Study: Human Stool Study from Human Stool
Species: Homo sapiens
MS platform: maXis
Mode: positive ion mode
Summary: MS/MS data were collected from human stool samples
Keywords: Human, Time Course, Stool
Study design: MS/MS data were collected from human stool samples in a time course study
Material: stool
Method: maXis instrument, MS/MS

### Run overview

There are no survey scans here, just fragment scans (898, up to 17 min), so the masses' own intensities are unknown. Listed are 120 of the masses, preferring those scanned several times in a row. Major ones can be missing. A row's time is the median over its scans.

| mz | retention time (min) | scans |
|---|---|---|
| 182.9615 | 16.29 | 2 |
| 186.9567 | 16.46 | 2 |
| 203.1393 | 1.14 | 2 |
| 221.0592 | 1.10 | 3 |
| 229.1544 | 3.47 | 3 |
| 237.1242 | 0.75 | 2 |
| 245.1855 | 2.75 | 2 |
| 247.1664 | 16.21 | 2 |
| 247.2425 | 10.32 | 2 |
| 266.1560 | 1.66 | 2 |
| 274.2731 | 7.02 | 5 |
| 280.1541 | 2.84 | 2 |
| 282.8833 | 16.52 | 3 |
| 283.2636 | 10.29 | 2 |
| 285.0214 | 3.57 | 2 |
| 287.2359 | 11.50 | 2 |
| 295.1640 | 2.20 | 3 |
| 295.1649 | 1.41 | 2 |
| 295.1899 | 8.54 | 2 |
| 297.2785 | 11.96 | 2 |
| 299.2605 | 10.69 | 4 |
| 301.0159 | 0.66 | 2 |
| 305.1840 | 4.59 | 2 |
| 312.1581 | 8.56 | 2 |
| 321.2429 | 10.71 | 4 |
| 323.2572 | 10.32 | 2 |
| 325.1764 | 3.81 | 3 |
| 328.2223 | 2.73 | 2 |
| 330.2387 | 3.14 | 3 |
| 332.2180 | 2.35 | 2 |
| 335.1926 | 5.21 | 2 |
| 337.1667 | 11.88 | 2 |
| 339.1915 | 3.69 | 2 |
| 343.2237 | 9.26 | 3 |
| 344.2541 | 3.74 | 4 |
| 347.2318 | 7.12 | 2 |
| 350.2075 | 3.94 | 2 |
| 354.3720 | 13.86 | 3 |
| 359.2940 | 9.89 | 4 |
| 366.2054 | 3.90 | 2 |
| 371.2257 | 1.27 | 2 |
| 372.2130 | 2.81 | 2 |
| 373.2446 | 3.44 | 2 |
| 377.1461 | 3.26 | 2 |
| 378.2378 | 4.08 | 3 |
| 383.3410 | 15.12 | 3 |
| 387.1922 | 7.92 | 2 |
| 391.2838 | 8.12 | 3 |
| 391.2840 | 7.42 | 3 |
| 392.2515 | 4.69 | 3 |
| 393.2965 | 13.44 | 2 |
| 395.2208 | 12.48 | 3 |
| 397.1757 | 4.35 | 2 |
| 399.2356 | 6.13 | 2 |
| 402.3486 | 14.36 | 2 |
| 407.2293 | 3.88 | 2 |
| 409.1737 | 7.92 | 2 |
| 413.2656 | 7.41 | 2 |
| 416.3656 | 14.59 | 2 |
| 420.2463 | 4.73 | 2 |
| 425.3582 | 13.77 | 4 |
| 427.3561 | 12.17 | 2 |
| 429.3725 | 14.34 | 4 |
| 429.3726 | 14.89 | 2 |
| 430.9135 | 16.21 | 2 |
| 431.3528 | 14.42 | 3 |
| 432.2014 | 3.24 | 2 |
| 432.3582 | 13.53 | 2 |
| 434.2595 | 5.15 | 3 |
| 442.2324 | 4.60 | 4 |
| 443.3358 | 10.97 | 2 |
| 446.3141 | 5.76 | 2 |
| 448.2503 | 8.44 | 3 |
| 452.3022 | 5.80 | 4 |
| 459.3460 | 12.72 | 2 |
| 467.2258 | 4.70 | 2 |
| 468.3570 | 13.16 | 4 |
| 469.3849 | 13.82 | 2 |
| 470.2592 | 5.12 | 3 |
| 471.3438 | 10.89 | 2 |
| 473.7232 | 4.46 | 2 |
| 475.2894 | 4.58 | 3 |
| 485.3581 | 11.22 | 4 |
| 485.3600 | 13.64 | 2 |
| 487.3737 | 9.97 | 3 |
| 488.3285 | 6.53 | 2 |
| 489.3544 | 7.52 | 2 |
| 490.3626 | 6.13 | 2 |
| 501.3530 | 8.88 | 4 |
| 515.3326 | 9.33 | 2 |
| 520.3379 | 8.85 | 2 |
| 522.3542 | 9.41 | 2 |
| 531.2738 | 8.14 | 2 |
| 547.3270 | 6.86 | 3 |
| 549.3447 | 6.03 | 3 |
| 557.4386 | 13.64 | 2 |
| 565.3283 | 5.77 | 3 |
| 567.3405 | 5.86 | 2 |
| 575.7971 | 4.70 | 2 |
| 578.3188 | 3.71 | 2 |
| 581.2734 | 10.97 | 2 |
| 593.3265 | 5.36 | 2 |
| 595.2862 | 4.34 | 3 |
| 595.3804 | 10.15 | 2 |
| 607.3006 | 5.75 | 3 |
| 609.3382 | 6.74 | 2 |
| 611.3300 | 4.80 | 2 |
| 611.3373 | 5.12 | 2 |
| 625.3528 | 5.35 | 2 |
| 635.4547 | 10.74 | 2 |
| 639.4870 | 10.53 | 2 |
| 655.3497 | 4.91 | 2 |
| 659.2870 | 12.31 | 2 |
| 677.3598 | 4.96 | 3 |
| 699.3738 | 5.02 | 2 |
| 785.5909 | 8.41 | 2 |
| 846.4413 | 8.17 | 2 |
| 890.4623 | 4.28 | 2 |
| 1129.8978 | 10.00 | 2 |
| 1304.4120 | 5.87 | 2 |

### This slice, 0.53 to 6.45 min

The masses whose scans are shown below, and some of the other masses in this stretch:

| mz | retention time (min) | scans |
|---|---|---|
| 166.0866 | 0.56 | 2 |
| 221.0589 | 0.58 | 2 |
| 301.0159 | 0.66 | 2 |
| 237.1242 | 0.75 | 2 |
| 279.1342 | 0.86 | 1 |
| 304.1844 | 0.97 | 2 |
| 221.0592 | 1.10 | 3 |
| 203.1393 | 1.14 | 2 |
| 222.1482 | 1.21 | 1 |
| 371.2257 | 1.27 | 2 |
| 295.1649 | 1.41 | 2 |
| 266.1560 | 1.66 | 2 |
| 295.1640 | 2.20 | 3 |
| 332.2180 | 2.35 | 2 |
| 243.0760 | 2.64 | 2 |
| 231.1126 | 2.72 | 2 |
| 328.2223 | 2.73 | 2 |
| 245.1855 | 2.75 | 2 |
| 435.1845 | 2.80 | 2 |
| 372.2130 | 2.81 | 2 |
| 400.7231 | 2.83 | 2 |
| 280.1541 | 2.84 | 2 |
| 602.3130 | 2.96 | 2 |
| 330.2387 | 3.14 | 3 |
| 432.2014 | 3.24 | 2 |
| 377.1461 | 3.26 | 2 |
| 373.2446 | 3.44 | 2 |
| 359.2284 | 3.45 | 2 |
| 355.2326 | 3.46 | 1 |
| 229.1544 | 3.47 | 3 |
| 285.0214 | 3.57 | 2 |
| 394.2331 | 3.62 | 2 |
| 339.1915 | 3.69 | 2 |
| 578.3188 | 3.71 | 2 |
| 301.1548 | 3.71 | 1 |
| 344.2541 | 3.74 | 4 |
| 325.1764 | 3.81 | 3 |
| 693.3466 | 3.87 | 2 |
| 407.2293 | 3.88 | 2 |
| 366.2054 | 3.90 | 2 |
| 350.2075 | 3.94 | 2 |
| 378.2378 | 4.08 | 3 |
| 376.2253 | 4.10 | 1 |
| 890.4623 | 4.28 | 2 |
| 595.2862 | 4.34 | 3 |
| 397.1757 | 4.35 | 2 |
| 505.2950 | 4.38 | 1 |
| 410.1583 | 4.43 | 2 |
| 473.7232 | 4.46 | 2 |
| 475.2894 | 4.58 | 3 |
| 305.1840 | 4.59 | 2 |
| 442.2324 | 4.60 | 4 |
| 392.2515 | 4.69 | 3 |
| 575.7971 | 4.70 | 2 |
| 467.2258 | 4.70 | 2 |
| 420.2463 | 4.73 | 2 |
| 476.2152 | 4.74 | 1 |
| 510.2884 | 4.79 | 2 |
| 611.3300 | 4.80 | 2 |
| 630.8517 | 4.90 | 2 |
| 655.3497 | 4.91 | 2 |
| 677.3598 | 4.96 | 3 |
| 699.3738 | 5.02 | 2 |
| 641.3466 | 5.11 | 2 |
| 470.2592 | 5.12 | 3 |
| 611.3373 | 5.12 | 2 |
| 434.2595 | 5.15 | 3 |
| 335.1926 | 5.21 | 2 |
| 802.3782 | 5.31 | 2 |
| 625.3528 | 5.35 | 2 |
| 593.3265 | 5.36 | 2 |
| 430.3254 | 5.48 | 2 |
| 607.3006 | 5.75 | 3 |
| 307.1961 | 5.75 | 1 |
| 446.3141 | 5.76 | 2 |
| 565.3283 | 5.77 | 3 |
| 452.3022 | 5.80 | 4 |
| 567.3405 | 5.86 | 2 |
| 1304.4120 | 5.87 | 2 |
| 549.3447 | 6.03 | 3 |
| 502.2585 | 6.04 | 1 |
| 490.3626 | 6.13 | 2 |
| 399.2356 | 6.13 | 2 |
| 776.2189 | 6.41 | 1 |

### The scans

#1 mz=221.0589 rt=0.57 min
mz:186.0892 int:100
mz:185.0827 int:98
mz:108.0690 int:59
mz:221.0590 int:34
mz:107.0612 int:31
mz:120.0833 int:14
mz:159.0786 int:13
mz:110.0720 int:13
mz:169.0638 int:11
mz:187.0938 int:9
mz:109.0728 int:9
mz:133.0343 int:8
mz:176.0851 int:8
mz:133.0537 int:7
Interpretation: C10H10ClN4+; most likely C10H9ClN4 as [M+H]+. No structure assigned.
Possible structures for C10H9ClN4 [M+H]+ (probability):
  4-N-(6-chloropyridazin-3-yl)benzene-1,4-diamine, Nc1ccc(Nc2ccc(Cl)nn2)cc1 (0.22)
  not listed (0.78)
Peak assignments:
  221.0590 = precursor
  185.0827 = C10H9N4+ (HCl lost)
  107.0612 = C6H7N2+

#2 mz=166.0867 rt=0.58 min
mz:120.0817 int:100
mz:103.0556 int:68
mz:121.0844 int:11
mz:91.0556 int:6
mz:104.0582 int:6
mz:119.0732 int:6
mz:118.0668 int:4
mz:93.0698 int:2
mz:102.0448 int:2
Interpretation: Phenylalanine, C9H11NO2, [M+H]+, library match (level 2). SMILES NC(Cc1ccccc1)C(=O)O. Belongs to Organic acids and derivatives / Carboxylic acids and derivatives.
Peak assignments:
  120.0817 = C8H10N+ phenylalanine immonium
  118.0668 = C8H8N+ (CH4O2 lost)
  103.0556 = C8H7+ (CH5NO2 lost)
  93.0698 = C7H9+ from *Cc1ccccc1
  91.0556 = C7H7+ benzyl/tropylium

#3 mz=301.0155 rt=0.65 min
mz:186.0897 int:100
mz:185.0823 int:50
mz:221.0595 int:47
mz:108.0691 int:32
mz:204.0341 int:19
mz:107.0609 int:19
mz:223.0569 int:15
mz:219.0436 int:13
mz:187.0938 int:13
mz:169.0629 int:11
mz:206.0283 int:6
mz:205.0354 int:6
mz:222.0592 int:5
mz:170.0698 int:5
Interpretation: Neutral losses: SO3 to 221.0595. Tentative formulas, best first: C10H10ClN4O3S+ 0.18.

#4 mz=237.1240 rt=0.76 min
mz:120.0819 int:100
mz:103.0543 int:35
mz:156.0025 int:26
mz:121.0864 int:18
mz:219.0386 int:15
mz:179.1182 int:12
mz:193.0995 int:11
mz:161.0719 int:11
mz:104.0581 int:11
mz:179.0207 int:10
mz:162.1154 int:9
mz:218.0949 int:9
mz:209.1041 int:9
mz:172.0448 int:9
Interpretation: Tentative composition C12H17N2O3+.
Peak assignments:
  179.1182 = C10H15N2O+ (C2H2O2 lost)
  161.0719 = C9H9N2O+ (C3H8O2 lost)
  120.0819 = C8H10N+
  103.0543 = C8H7+

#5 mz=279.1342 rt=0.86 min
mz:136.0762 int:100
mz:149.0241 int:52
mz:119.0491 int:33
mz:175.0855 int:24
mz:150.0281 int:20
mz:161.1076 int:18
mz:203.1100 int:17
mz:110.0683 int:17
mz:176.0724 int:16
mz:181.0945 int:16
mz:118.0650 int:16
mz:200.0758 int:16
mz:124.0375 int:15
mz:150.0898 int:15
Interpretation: Tentative composition C14H19N2O4+. This scan alone may not settle the call.

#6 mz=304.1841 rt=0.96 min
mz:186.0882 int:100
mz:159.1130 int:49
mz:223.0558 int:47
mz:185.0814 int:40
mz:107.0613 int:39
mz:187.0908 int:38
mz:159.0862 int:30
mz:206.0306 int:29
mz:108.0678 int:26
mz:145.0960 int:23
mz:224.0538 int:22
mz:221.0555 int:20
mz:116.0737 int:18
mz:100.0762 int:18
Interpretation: Tentative composition C13H26N3O5+. This spectrum alone may not be enough to confirm it.

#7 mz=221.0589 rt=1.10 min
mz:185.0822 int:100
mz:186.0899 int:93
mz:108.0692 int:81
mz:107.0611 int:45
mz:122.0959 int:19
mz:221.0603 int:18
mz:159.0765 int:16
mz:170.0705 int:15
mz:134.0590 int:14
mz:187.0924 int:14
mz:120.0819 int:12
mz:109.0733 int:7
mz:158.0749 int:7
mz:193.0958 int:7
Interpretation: C10H10ClN4+; most likely C10H9ClN4 as [M+H]+. No structure assigned.
Possible structures for C10H9ClN4 [M+H]+ (probability):
  4-N-(6-chloropyridazin-3-yl)benzene-1,4-diamine, Nc1ccc(Nc2ccc(Cl)nn2)cc1 (0.22)
  not listed (0.78)
Peak assignments:
  221.0603 = precursor
  185.0822 = C10H9N4+ (HCl lost)
  170.0705 = C10H8N3+ (H2ClN lost)
  120.0819 = C8H10N+
  107.0611 = C6H7N2+

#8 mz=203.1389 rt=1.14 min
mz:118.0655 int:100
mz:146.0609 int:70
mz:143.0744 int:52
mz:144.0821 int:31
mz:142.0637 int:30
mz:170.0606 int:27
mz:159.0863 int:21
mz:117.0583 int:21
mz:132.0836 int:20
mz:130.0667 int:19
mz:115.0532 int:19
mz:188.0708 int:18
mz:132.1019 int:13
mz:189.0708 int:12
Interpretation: Tentatively Ala-Leu, CC(C)CC(NC(=O)C(C)N)C(=O)O or a related isomer (C9H18N2O3, [M+H]+). Some main peaks are unassigned, so the spectrum may be mixed.

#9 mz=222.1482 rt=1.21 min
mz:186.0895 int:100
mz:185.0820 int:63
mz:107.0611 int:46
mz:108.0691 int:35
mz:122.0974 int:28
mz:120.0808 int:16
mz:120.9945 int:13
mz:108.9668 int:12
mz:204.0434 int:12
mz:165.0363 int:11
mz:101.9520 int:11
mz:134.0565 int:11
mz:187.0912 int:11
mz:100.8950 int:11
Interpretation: Ion formula C13H20NO2+; adduct and structure open. This scan alone may not settle the call. Some main peaks are unassigned, so the spectrum may be mixed.

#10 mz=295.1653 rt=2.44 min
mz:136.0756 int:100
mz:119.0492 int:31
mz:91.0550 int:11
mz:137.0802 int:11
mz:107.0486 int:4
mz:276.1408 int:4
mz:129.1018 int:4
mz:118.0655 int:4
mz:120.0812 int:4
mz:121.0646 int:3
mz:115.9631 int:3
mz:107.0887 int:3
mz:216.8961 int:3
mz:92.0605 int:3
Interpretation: Tentative: H-Tyr-Leu-OH (C15H22N2O4, [M+H]+), CC(C)CC(NC(=O)C(N)Cc1ccc(O)cc1)C(=O)O, or a close isomer. Could also be H-Tyr-Ile-OH (CCC(C)C(NC(=O)C(N)Cc1ccc(O)cc1)C(=O)O). Class: Organic acids and derivatives > Carboxylic acids and derivatives.
Peak assignments:
  136.0756 = C8H10NO+
  121.0646 = C8H9O+
  119.0492 = C8H7O+
  91.0550 = C7H7+

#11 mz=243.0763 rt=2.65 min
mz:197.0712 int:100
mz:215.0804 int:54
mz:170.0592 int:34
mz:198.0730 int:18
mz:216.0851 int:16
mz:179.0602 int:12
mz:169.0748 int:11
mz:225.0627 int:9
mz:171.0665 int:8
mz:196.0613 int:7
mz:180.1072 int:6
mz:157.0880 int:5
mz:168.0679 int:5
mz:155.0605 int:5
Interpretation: C13H11N2O3+; most likely C13H10N2O3 as [M+H]+. No structure assigned.
Possible structures for C13H10N2O3 [M+H]+ (probability):
  Cc1nc(C(=O)O)cc2c1[nH]c1ccc(O)cc12 (in silico) (0.08)
  5-(6-hydroxy-1H-indol-3-yl)-1H-pyrrole-2-carboxylic acid, O=C(O)c1ccc(-c2c[nH]c3cc(O)ccc23)[nH]1 (0.04)
  Cc1nc(C(=O)O)cc2c1[nH]c1cc(O)ccc12 (in silico) (0.03)
  5-(4-hydroxy-1H-indol-3-yl)-1H-pyrrole-2-carboxylic acid, O=C(O)c1ccc(-c2c[nH]c3cccc(O)c23)[nH]1 (0.03)
  not listed (0.82)
Peak assignments:
  215.0804 = C12H11N2O2+ (CO lost)
  197.0712 = C12H9N2O+ (CH2O2 lost)
  179.0602 = C12H7N2+ (CH2O2 + H2O lost)
  170.0592 = C11H8NO+ (C2H3NO2 lost)
  155.0605 = C10H7N2+ (C3H4O3 lost)

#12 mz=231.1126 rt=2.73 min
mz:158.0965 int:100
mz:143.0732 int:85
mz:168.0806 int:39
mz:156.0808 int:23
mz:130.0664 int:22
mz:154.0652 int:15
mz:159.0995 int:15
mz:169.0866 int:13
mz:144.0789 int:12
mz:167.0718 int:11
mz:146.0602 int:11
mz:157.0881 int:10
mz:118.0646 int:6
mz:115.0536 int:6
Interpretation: [M+H]+ of Tetrahydroharman-3-carboxylic acid (C13H14N2O2); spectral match. CC1NC(C(=O)O)Cc2c1[nH]c1ccccc21. Belongs to Alkaloids and derivatives / Harmala alkaloids.
Peak assignments:
  168.0806 = C12H10N+ (CH5NO2 lost)
  158.0965 = C11H12N+ (C2H3NO2 lost)
  156.0808 = C11H10N+ (C2H5NO2 lost)
  154.0652 = C11H8N+ (C2H7NO2 lost)
  146.0602 = C9H8NO+ (C4H7NO lost)
  130.0664 = C9H8N+ indolylmethyl (quinolinium)
  118.0646 = C8H8N+
  115.0536 = C9H7+

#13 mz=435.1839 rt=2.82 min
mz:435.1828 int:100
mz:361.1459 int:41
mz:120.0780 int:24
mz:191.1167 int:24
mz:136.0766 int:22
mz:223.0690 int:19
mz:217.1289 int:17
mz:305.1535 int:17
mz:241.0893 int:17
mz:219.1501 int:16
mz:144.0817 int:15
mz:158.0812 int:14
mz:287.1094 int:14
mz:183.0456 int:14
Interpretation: By mass alone: 144.0817 C10H10N+.

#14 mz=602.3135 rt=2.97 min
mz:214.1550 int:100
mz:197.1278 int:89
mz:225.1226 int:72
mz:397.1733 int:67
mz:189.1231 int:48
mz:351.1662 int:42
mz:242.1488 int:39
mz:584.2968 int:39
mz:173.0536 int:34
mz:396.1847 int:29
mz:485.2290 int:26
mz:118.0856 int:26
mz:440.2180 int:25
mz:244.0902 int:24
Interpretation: C25H44N7O10+; most likely C25H43N7O10 as [M+H]+. No structure assigned. Class: Carboxylic acids and derivatives.
Peak assignments:
  214.1550 = C10H20N3O2+
  197.1278 = C10H17N2O2+
  189.1231 = C8H17N2O3+
  118.0856 = C5H12NO2+

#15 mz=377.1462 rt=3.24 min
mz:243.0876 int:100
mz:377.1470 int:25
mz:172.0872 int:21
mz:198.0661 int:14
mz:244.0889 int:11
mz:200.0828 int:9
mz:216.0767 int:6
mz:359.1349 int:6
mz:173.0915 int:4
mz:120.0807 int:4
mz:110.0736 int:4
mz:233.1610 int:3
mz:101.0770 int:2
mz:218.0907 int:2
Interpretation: Best structure, with high confidence: Riboflavin, Cc1cc2nc3c(=O)[nH]c(=O)nc-3n(CC(O)C(O)C(O)CO)c2cc1C (C17H20N4O6, [M+H]+). Class: Pteridines and derivatives.
Possible structures for C17H20N4O6 [M+H]+ (probability):
  Riboflavin, Cc1cc2nc3c(=O)[nH]c(=O)nc-3n(CC(O)C(O)C(O)CO)c2cc1C (0.92)
  not listed (0.08)
Peak assignments:
  377.1470 = precursor
  359.1349 = C17H19N4O5+ (H2O lost)
  216.0767 = C11H10N3O2+
  200.0828 = C11H10N3O+
  198.0661 = C11H8N3O+
  172.0872 = C10H10N3+

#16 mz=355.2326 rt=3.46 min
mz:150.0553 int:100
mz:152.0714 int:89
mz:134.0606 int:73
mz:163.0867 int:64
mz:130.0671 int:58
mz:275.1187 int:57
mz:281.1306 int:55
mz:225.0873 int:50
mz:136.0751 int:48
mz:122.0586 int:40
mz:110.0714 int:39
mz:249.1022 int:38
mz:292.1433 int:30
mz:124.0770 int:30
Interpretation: Tentative composition C17H31N4O4+. Another ion of the same compound would help confirm this.
Peak assignments:
  225.0873 = C10H13N2O4+
  163.0867 = C9H11N2O+
  152.0714 = C8H10NO2+
  150.0553 = C8H8NO2+
  136.0751 = C8H10NO+
  134.0606 = C8H8NO+
  124.0770 = C7H10NO+
  110.0714 = C5H8N3+

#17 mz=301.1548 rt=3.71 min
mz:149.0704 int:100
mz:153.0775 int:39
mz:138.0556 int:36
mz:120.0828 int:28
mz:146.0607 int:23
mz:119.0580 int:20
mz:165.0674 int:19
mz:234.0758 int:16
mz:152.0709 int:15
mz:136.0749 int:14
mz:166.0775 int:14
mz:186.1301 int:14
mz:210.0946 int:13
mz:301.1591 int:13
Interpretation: Tentative composition C17H21N2O3+.
Peak assignments:
  165.0674 = C8H9N2O2+
  152.0709 = C8H10NO2+
  149.0704 = C8H9N2O+
  146.0607 = C9H8NO+
  138.0556 = C7H8NO2+
  136.0749 = C8H10NO+

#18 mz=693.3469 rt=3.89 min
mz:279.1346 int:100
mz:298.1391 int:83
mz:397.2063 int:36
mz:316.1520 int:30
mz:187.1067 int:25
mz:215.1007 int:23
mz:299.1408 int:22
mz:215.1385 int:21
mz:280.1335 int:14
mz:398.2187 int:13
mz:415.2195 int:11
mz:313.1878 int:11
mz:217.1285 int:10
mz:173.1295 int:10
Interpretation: C32H49N6O11+; most likely C32H48N6O11 as [M+H]+. No structure assigned. Class: Polypeptides.
Possible structures for C32H48N6O11 [M+H]+ (probability):
  CC(C)C(NC(=O)C(N)CC(=O)O)C(=O)NC(C(=O)NC(C(=O)N1CCCC1C(=O)NC(Cc1ccc(O)cc1)C(=O)O)C(C)C)C(C)O (in silico) (0.20)
  not listed (0.80)
Peak assignments:
  316.1520 = C13H22N3O6+
  280.1335 = C18H18NO2+
  217.1285 = C8H17N4O3+
  215.1385 = C10H19N2O3+
  215.1007 = C4H15N4O6+
  173.1295 = C8H17N2O2+

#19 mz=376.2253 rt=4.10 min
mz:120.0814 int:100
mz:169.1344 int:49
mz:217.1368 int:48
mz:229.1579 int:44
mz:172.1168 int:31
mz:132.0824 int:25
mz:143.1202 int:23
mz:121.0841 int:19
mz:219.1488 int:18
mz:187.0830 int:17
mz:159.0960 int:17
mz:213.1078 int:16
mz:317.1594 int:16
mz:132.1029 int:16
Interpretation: By mass alone: 120.0814 C8H10N+. Tentative formulas, best first: C17H34N3O4S+ 0.08.

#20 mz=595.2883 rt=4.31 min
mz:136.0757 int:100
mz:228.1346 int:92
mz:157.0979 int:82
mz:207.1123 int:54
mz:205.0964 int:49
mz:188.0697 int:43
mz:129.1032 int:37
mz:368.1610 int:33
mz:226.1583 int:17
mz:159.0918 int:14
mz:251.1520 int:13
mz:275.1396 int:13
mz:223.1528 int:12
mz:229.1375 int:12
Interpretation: C30H39N6O7+; most likely C30H38N6O7 as [M+H]+. No structure assigned. Class: Polypeptides.
Peak assignments:
  368.1610 = C20H22N3O4+
  275.1396 = C15H19N2O3+
  251.1520 = C12H19N4O2+
  228.1346 = C10H18N3O3+
  226.1583 = C16H20N+
  207.1123 = C11H15N2O2+
  159.0918 = C10H11N2+
  157.0979 = C7H13N2O2+
  136.0757 = C8H10NO+
  129.1032 = C6H13N2O+

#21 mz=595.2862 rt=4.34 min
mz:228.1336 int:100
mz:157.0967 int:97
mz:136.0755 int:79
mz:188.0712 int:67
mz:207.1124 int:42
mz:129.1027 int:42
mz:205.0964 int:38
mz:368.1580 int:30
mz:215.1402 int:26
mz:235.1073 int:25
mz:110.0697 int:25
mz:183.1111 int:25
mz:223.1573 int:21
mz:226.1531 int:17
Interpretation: C30H39N6O7+; most likely C30H38N6O7 as [M+H]+. No structure assigned. Class: Polypeptides.
Peak assignments:
  235.1073 = C12H15N2O3+
  228.1336 = C10H18N3O3+
  226.1531 = C6H20N5O4+
  215.1402 = C10H19N2O3+
  207.1124 = C11H15N2O2+
  188.0712 = C11H10NO2+
  157.0967 = C7H13N2O2+
  136.0755 = C8H10NO+
  129.1027 = C6H13N2O+

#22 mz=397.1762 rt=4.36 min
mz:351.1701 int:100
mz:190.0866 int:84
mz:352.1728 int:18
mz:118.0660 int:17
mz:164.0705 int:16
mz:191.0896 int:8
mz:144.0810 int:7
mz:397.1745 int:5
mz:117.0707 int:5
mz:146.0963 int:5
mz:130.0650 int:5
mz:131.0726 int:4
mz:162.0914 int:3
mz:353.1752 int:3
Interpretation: C22H24N2O5, seen as [M+H]+. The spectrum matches Benazeprilat, O=C(O)CN1C(=O)C(NC(CCc2ccccc2)C(=O)O)CCc2ccccc21 (MSI level 2). Class: Carboxylic acids and derivatives.
Peak assignments:
  397.1745 = precursor
  351.1701 = C21H23N2O3+ (CH2O2 lost)
  190.0866 = C11H12NO2+
  164.0705 = C9H10NO2+
  162.0914 = C10H12NO+
  146.0963 = C10H12N+
  144.0810 = C10H10N+
  130.0650 = C9H8N+
  118.0660 = C8H8N+
  117.0707 = C9H9+

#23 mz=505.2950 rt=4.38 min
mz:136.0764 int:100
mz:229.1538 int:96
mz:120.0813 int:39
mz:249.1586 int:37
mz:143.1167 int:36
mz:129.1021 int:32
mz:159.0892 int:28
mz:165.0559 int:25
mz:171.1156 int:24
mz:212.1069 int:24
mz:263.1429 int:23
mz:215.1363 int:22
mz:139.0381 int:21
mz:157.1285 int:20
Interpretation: By mass alone: 120.0813 C8H10N+.

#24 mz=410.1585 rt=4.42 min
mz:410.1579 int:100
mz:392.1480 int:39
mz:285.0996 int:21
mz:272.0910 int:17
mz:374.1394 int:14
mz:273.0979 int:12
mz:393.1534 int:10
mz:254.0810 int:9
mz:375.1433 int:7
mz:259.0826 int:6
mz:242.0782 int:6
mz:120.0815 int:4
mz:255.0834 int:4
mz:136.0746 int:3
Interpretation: C23H24NO6+; most likely C23H23NO6 as [M+H]+. No structure assigned.
Peak assignments:
  410.1579 = precursor
  392.1480 = C23H22NO5+ (H2O lost)
  374.1394 = C23H20NO4+ (2 H2O lost)
  272.0910 = C15H14NO4+
  254.0810 = C15H12NO3+
  136.0746 = C8H10NO+
  120.0815 = C8H10N+

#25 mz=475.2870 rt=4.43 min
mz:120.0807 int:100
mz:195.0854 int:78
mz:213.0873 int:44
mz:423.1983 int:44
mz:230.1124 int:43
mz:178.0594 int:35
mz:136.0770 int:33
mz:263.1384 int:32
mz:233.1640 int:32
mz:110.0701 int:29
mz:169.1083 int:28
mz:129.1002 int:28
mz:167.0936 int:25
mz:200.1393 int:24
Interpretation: Tentative composition C25H39N4O5+. This scan alone may not settle the call.
Peak assignments:
  263.1384 = C14H19N2O3+
  233.1640 = C14H21N2O+
  230.1124 = C9H16N3O4+
  213.0873 = C9H13N2O4+
  200.1393 = C9H18N3O2+
  169.1083 = C7H13N4O+
  167.0936 = C7H11N4O+
  136.0770 = C8H10NO+
  120.0807 = C8H10N+
  110.0701 = C5H8N3+

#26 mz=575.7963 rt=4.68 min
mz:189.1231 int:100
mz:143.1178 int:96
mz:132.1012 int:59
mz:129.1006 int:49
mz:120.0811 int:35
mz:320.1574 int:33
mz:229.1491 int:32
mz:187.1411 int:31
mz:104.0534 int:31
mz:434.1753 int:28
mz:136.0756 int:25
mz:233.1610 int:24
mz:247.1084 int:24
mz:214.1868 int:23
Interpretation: By mass alone: 120.0811 C8H10N+.

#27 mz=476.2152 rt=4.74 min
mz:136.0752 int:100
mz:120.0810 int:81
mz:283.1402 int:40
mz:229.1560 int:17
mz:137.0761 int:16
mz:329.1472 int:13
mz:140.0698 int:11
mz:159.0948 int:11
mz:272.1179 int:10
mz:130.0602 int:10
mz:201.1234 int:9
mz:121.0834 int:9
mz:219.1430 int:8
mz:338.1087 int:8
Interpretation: By mass alone: 120.0810 C8H10N+.

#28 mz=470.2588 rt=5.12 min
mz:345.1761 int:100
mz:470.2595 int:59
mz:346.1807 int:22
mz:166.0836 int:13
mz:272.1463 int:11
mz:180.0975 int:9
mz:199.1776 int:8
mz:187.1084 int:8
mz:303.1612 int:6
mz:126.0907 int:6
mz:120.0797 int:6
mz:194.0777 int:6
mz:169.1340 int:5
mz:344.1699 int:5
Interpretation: Tentative composition C33H32N3+. Possibly formed in the source. Some main peaks are unassigned, so the spectrum may be mixed.

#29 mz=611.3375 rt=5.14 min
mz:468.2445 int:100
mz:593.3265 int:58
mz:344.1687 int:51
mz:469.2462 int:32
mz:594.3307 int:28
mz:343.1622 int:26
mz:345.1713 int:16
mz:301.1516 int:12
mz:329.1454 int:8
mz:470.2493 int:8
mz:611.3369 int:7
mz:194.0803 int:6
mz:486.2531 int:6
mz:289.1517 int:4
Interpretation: C33H47N4O7+; most likely C33H46N4O7 as [M+H]+. No structure assigned. Class: Tetrapyrroles and derivatives.
Peak assignments:
  344.1687 = C16H26NO7+
  343.1622 = C14H23N4O6+
  329.1454 = C13H21N4O6+
  301.1516 = C12H21N4O5+
  289.1517 = C11H21N4O5+

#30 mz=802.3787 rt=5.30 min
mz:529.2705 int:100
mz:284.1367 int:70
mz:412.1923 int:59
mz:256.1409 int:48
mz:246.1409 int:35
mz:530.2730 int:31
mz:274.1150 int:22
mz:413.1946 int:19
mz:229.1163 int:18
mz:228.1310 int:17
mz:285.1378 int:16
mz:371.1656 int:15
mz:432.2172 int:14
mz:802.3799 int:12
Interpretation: C40H52N9O9+; most likely C40H51N9O9 as [M+H]+. No structure assigned. Class: Carboxylic acids and derivatives.
Possible structures for C40H51N9O9 [M+H]+ (probability):
  CC(C)C(NC(=O)C(CCC(N)=O)NC(=O)C(Cc1c[nH]c2ccccc12)NC(=O)C1CCCN1C(=O)C(Cc1c[nH]c2ccccc12)NC(=O)C(N)CO)C(=O)O (in silico) (0.18)
  not listed (0.82)

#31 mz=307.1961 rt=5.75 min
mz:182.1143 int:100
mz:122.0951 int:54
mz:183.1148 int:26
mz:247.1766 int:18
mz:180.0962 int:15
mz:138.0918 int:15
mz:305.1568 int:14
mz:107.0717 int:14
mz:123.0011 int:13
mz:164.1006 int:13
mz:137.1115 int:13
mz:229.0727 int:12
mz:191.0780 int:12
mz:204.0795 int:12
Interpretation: Neutral losses: C2H4O2 to 247.1766.

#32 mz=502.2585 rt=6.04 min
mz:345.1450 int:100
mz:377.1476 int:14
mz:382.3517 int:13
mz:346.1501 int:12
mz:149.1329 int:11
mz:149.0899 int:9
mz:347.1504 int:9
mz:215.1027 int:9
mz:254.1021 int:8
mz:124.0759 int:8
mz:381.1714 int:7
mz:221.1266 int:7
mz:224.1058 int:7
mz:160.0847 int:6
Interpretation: By mass alone: 149.1329 C11H17+.

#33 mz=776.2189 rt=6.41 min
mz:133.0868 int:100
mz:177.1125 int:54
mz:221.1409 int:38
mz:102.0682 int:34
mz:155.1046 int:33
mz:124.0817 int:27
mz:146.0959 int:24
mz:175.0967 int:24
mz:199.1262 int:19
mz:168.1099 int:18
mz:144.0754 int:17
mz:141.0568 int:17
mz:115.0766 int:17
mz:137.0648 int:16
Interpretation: By mass alone: 115.0766 C6H11O2+.

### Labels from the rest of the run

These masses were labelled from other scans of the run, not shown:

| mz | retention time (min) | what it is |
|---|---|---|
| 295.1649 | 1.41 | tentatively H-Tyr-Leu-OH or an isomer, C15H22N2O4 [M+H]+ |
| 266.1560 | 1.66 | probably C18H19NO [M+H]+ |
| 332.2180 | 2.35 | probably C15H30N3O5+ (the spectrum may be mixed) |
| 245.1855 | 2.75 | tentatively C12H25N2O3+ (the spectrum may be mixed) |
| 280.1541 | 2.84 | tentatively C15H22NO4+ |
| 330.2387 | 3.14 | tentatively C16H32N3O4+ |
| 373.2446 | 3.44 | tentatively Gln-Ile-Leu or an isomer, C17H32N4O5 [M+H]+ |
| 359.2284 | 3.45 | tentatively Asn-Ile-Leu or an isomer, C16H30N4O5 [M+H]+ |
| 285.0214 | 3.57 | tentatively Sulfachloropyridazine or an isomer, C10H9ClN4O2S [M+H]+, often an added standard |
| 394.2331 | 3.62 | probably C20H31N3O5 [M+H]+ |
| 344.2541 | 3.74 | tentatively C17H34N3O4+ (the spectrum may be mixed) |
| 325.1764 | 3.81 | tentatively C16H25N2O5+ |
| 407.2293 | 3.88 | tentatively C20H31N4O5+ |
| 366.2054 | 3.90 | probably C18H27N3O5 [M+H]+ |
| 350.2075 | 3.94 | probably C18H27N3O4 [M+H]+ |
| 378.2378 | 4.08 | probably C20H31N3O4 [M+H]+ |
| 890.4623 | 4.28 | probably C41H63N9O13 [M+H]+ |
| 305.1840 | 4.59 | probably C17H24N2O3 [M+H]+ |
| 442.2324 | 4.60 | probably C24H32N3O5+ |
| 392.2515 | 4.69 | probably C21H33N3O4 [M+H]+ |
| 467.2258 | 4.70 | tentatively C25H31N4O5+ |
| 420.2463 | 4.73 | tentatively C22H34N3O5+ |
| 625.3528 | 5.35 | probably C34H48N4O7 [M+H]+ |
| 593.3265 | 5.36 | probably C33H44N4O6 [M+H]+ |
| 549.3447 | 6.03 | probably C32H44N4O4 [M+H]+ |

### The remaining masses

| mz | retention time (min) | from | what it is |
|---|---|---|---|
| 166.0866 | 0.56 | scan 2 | putatively Phenylalanine, C9H11NO2 [M+H]+ |
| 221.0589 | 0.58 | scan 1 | probably C10H9ClN4 [M+H]+ |
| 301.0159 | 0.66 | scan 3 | unknown |
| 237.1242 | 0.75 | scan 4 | tentatively C12H17N2O3+ |
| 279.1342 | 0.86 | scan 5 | tentatively C14H19N2O4+ |
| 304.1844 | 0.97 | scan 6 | tentatively C13H26N3O5+ |
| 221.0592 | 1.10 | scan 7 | probably C10H9ClN4 [M+H]+ |
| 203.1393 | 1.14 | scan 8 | tentatively Ala-Leu or an isomer, C9H18N2O3 [M+H]+ (the spectrum may be mixed) |
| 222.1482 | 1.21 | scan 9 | probably C13H20NO2+ (the spectrum may be mixed) |
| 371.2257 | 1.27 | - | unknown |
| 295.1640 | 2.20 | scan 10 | tentatively H-Tyr-Leu-OH or an isomer, C15H22N2O4 [M+H]+ |
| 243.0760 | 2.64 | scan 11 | probably C13H10N2O3 [M+H]+ |
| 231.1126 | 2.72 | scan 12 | putatively Tetrahydroharman-3-carboxylic acid, C13H14N2O2 [M+H]+ |
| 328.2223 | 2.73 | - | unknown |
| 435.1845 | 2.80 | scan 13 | unknown |
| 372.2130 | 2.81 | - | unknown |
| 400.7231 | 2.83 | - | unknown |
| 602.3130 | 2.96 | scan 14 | probably C25H43N7O10 [M+H]+ |
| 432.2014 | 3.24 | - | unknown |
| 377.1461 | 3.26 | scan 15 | Riboflavin, C17H20N4O6 [M+H]+ |
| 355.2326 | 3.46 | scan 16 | tentatively C17H31N4O4+ |
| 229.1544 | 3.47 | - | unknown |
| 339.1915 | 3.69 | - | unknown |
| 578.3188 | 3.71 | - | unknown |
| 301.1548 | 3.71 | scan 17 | tentatively C17H21N2O3+ |
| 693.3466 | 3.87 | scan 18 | probably C32H48N6O11 [M+H]+ |
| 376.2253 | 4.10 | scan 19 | unknown |
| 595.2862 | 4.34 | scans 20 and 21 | probably C30H38N6O7 [M+H]+ |
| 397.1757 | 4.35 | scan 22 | putatively Benazeprilat, C22H24N2O5 [M+H]+ |
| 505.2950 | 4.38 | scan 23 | unknown |
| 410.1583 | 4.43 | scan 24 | probably C23H23NO6 [M+H]+ |
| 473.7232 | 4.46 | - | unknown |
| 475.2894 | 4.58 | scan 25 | tentatively C25H39N4O5+ |
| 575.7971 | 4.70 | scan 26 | unknown |
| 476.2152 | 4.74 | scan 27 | unknown |
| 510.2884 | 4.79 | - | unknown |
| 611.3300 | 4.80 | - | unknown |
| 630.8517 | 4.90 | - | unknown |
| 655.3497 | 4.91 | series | probably a PEG-type polymer or detergent, one of a series with steps of C2H4O |
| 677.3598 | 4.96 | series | probably a PEG-type polymer or detergent, one of a series with steps of C2H4O |
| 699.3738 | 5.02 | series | probably a PEG-type polymer or detergent, one of a series with steps of C2H4O |
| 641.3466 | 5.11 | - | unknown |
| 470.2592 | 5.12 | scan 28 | tentatively C33H32N3+ (the spectrum may be mixed) |
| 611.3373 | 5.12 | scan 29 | probably C33H46N4O7 [M+H]+ |
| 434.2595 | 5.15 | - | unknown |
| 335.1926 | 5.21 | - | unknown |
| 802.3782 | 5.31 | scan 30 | probably C40H51N9O9 [M+H]+ |
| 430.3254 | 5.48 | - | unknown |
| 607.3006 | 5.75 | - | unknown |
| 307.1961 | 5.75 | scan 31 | unknown |
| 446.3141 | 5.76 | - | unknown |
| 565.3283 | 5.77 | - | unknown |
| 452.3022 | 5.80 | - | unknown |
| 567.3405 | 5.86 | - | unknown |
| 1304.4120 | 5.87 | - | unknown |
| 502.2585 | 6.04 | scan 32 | unknown |
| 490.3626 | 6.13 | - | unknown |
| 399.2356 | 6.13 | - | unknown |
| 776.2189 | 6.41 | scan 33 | unknown |